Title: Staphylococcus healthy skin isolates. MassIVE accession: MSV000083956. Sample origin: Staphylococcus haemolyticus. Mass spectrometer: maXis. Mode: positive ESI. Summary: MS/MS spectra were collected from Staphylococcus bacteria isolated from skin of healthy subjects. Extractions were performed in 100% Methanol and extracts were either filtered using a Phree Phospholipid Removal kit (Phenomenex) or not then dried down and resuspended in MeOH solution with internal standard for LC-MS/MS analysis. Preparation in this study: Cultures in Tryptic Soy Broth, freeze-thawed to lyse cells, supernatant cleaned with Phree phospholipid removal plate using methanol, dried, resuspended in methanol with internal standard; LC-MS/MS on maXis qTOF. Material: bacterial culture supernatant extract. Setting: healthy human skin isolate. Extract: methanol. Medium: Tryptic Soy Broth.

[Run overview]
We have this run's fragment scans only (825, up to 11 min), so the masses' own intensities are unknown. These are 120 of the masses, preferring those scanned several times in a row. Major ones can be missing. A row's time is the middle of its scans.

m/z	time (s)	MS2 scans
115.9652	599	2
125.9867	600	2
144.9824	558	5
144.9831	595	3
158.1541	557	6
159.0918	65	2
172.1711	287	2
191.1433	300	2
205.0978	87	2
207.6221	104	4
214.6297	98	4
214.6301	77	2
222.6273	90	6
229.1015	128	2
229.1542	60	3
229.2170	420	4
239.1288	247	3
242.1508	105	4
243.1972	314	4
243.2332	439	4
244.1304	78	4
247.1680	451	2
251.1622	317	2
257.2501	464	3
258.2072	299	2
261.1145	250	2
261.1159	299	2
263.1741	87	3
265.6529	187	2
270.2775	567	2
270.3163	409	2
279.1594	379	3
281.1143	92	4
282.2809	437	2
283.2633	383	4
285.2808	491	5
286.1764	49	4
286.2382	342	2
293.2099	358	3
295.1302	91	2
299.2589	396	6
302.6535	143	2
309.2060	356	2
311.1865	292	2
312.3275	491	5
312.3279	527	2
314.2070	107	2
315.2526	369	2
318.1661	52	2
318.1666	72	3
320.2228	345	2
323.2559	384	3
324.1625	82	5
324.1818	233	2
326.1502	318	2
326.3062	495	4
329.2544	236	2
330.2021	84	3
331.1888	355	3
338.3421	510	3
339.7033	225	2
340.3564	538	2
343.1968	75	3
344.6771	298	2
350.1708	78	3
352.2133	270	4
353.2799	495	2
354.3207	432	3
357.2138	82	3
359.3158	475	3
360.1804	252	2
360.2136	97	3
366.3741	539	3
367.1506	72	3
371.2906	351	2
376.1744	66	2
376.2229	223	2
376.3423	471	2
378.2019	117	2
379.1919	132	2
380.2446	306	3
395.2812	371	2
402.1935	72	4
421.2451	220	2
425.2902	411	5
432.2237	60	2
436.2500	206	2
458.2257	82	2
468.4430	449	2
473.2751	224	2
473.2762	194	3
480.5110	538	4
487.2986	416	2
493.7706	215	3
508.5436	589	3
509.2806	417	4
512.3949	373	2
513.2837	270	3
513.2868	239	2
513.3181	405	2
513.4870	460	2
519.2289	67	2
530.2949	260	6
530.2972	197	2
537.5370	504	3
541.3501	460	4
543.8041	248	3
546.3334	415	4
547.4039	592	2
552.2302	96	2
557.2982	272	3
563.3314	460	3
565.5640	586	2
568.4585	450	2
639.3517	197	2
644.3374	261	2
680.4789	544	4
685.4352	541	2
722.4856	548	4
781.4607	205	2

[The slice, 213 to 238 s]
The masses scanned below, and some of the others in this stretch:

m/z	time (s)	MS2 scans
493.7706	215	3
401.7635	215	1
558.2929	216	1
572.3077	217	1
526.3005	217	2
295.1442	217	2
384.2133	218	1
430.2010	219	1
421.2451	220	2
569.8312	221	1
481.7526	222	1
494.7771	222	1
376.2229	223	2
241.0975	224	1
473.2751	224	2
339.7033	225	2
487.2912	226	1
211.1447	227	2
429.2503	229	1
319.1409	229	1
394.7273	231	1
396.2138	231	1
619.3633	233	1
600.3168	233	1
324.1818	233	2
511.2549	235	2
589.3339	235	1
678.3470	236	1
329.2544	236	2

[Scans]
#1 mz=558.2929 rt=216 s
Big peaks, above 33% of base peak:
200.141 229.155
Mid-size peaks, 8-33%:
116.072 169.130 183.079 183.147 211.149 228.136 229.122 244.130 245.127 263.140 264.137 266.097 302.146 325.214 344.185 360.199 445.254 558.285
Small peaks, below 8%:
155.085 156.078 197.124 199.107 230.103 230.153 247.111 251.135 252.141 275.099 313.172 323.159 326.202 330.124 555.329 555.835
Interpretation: Best ion formula, uncertain: C28H40N5O7+. This scan alone may not settle the call. Estimated probability 0.72.

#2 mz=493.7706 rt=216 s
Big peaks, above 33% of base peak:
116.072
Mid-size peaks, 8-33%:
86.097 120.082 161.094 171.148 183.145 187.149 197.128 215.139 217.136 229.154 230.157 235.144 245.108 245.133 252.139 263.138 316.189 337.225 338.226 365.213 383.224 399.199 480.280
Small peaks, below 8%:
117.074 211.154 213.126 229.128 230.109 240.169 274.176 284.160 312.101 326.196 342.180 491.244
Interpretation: By mass alone: 116.072 C5H10NO2+, 86.097 C5H12N+.

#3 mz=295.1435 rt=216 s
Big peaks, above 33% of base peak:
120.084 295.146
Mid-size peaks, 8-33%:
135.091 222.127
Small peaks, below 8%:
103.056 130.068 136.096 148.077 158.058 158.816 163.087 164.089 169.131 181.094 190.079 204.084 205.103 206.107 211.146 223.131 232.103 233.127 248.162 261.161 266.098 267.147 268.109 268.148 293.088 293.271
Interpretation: Best ion formula, uncertain: C18H19N2O2+. This scan alone may not settle the call.

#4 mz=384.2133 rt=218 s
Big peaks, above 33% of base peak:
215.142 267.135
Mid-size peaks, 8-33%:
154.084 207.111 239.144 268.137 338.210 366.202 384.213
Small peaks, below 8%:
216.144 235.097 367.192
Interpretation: C18H30N3O6+; most likely C18H29N3O6 as [M+H]+. No structure assigned. Estimated probability 0.92.

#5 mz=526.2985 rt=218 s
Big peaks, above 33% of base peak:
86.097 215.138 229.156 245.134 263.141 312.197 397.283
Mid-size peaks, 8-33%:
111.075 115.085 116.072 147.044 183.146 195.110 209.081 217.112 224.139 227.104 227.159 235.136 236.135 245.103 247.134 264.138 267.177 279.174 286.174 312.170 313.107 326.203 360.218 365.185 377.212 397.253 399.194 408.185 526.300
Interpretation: Best ion formula, uncertain: C23H40N7O7+. This spectrum alone may not be enough to confirm it. Estimated probability 0.59.

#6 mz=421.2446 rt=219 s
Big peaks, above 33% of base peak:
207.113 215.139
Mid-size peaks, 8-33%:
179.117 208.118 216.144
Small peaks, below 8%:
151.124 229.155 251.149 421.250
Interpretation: Fragments: 215.139 C10H19N2O3+, 207.113 C11H15N2O2+, 179.117 C10H15N2O+. C21H33N4O5+; most likely C21H32N4O5 as [M+H]+. No structure assigned. Estimated probability 0.82. Class: Carboxylic acids and derivatives.

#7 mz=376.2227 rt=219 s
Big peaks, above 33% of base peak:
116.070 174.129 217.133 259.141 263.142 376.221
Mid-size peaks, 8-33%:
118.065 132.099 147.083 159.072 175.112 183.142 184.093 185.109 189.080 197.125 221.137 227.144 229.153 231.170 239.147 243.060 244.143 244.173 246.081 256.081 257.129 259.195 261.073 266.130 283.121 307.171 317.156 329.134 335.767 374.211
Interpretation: Best ion formula, uncertain: C20H30N3O4+. This scan alone may not settle the call. Estimated probability 0.86.

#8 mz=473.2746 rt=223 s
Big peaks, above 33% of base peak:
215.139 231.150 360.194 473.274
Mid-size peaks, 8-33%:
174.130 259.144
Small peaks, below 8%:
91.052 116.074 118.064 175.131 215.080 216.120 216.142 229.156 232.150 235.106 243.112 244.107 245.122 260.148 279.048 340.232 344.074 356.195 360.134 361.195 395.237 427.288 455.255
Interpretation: Assigned ions: 259.144 C15H19N2O2+, 231.150 C14H19N2O+, 215.139 C10H19N2O3+. Best ion formula, uncertain: C25H37N4O5+. Estimated probability 0.71.

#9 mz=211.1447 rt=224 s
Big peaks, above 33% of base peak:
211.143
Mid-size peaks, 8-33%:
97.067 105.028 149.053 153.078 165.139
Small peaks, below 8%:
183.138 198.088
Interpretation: Best ion formula, uncertain: C11H19N2O2+. This scan alone may not settle the call.

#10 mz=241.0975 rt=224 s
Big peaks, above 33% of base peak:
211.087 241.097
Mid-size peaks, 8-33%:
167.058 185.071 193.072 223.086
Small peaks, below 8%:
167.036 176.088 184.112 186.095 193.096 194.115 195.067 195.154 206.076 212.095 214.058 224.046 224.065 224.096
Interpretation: C14H13N2O2+; most likely C14H12N2O2 as [M+H]+. No structure assigned. This scan alone may not settle the call. Estimated probability 0.81.
Possible structures for C14H12N2O2 [M+H]+ (probability):
  CCOC(=O)c1cc2c(cn1)[nH]c1ccccc12 31%
  1-Ethoxycarbonyl-beta-carboline, CCOC(=O)c1nccc2c1[nH]c1ccccc12 6%
  not listed 63%

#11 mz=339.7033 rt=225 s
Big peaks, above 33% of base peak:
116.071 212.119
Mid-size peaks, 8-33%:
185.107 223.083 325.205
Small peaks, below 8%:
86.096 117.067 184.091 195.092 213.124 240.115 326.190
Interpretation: By mass alone: 116.071 C5H10NO2+, 86.096 C5H12N+.

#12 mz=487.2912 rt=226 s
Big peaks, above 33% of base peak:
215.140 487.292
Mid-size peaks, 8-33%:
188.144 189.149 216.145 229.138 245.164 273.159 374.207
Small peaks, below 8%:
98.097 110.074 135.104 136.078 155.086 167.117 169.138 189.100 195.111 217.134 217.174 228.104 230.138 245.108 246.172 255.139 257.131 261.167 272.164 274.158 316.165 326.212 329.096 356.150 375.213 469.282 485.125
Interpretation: Best ion formula, uncertain: C26H39N4O5+. Estimated probability 0.75.

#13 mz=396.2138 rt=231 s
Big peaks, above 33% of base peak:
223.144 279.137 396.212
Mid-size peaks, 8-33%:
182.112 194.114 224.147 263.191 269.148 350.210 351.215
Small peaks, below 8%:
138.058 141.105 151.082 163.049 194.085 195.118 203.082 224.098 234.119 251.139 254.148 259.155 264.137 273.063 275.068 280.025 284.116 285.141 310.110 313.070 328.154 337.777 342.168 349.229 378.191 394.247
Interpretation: C19H30N3O6+; most likely C19H29N3O6 as [M+H]+. No structure assigned. This scan alone may not settle the call. Estimated probability 0.85.

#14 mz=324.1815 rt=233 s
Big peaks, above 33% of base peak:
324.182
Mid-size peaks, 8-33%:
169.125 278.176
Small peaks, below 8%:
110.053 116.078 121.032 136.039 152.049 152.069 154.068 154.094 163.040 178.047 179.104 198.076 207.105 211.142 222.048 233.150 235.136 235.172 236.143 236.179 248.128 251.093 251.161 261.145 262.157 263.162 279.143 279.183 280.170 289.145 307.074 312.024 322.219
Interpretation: Precursor loses H2O + NH3 to 289.145, CH2O2 to 278.176.

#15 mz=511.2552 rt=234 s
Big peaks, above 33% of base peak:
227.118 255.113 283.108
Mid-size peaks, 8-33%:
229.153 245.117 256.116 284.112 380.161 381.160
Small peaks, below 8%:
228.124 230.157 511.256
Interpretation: C27H35N4O6+; most likely C27H34N4O6 as [M+H]+. No structure assigned. Estimated probability 0.93.

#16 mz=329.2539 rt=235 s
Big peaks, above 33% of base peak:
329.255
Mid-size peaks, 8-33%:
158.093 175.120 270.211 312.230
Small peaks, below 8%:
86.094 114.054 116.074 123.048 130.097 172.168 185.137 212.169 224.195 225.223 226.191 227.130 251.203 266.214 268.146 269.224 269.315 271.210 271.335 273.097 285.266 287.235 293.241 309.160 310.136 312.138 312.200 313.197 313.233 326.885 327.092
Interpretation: Peaks explained: 312.230 C16H30N3O3+, 158.093 C6H12N3O2+. C16H33N4O3+; most likely C16H32N4O3 as [M+H]+. No structure assigned. Estimated probability 0.87. Class: Carboxylic acids and derivatives.
Possible structures for C16H32N4O3 [M+H]+ (probability):
  C10:0 N-Acyl Arginine, CCCCCCCCCC(=O)NC(CCCNC(=N)N)C(=O)O (in silico) 11%
  not listed 89%

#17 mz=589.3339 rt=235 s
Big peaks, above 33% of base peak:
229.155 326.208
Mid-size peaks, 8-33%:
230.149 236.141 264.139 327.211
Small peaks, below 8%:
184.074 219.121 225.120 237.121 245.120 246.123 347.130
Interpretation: C29H45N6O7+; most likely C29H44N6O7 as [M+H]+. No structure assigned. This scan alone may not settle the call. Estimated probability 0.85.

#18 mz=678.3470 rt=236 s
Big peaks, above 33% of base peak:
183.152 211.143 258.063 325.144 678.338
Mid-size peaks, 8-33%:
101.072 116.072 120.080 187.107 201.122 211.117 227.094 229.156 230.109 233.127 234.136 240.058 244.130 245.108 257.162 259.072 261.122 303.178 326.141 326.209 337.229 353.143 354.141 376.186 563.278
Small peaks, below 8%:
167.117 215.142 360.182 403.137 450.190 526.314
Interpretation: By mass alone: 116.072 C5H10NO2+, 101.072 C4H9N2O+.

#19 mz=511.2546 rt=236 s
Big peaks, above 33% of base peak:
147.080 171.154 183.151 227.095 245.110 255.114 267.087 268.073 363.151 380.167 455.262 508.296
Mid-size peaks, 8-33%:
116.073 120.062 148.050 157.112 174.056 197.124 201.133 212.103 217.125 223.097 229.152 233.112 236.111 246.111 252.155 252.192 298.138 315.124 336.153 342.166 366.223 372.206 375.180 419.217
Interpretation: C27H35N4O6+; most likely C27H34N4O6 as [M+H]+. No structure assigned. This scan alone may not settle the call. Estimated probability 0.90.

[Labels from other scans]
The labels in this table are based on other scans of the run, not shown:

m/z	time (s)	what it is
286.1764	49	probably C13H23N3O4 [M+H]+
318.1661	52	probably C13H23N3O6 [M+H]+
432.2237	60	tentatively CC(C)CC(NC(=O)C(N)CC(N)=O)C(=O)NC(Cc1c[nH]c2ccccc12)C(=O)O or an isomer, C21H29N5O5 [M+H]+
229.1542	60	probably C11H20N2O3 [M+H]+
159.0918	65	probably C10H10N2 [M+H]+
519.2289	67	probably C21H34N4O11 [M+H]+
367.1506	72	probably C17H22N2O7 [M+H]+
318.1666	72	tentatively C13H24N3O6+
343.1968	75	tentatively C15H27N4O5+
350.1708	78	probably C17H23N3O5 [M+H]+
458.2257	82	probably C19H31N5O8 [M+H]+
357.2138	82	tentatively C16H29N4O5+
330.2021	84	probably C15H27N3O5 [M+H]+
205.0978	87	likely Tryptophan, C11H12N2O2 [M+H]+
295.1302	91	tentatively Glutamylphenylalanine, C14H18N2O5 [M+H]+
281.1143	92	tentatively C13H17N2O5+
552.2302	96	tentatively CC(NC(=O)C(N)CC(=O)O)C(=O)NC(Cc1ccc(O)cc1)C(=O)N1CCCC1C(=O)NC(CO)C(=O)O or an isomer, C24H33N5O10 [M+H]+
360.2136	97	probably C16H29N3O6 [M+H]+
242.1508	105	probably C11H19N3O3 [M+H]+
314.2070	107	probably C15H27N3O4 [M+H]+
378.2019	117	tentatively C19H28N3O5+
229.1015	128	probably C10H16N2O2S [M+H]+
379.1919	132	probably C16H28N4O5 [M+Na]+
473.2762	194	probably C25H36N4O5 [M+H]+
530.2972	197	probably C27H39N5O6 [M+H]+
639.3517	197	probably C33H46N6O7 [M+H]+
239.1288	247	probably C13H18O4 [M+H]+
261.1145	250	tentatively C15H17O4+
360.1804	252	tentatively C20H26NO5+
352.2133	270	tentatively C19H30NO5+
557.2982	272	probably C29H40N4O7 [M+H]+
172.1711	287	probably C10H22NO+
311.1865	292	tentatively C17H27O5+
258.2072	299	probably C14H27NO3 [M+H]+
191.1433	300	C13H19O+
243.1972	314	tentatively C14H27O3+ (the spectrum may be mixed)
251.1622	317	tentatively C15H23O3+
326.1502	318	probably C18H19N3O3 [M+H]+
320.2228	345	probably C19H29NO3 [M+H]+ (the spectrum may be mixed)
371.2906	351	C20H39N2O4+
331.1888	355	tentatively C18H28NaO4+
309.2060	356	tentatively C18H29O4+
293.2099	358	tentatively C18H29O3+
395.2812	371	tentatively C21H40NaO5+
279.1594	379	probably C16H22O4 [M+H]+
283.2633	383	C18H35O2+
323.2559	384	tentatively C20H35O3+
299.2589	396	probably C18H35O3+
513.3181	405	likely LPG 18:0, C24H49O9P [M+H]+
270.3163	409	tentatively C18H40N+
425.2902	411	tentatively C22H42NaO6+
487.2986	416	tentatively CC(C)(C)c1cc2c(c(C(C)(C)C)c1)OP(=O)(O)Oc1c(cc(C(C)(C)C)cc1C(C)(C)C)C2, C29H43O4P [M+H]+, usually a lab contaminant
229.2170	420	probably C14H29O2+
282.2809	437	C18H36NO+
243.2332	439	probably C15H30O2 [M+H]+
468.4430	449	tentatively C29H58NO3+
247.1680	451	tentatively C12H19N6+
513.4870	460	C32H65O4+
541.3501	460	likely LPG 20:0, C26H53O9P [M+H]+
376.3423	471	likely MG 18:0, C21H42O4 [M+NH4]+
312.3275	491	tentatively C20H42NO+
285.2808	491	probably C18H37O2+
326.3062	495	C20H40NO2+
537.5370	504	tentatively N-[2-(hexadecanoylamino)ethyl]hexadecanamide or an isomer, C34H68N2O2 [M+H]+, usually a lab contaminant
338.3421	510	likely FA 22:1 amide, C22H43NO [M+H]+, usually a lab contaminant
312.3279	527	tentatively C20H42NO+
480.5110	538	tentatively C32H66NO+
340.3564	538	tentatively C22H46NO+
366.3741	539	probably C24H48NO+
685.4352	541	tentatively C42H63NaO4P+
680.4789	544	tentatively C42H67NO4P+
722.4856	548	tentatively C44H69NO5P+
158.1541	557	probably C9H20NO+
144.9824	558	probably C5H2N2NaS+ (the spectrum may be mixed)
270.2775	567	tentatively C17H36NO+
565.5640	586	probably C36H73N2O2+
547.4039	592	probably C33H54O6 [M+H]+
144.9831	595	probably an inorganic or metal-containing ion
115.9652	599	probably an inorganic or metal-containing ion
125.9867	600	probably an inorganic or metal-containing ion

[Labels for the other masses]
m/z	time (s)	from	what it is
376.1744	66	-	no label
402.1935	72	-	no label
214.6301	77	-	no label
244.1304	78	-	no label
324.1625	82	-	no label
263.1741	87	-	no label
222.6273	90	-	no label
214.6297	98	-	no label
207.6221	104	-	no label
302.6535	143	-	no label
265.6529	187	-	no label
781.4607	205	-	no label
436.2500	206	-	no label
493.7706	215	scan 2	no label
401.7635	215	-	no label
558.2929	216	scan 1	tentatively C28H40N5O7+
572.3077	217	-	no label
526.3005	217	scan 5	tentatively C23H40N7O7+
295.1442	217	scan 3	tentatively C18H19N2O2+
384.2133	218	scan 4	probably C18H29N3O6 [M+H]+
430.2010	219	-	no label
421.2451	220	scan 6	probably C21H32N4O5 [M+H]+
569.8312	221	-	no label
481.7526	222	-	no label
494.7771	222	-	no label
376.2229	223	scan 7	tentatively C20H30N3O4+
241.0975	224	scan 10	probably C14H12N2O2 [M+H]+
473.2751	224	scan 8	tentatively C25H37N4O5+
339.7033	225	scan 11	no label
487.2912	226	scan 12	tentatively C26H39N4O5+
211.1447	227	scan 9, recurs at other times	tentatively C11H19N2O2+ (perhaps background, or a peak's tail)
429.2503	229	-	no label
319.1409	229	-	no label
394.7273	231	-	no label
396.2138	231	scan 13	probably C19H29N3O6 [M+H]+
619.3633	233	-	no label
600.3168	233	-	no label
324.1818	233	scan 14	no label
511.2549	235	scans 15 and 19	probably C27H34N4O6 [M+H]+
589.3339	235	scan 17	probably C29H44N6O7 [M+H]+
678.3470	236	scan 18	no label
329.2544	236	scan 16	probably C16H32N4O3 [M+H]+
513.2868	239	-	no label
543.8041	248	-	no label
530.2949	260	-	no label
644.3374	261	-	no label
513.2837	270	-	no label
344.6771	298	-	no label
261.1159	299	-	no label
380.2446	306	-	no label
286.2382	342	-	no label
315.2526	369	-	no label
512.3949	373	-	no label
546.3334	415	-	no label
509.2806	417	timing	probably [M+Na]+ of the molecule that gives 487.2986 (C29H43O4P), usually a lab contaminant
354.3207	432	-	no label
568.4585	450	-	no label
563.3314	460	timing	probably [M+Na]+ of the molecule that gives 541.3501 (likely LPG 20:0)
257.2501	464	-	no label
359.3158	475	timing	probably [M+H]+ of the molecule that gives 376.3423 (likely MG 18:0)
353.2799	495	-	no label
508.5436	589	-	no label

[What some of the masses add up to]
- At 416 s, 2 masses probably come from one molecule, tentatively CC(C)(C)c1cc2c(c(C(C)(C)C)c1)OP(=O)(O)Oc1c(cc(C(C)(C)C)cc1C(C)(C)C)C2 (C29H43O4P), usually a lab contaminant: 487.2986 [M+H]+ and 509.2806 [M+Na]+.
- At 460 s, 2 masses probably come from one molecule, likely LPG 20:0 (C26H53O9P): 541.3501 [M+H]+ and 563.3314 [M+Na]+.
- At 471 s, 2 masses probably come from one molecule, likely MG 18:0 (C21H42O4): 376.3423 [M+NH4]+ and 359.3158 [M+H]+.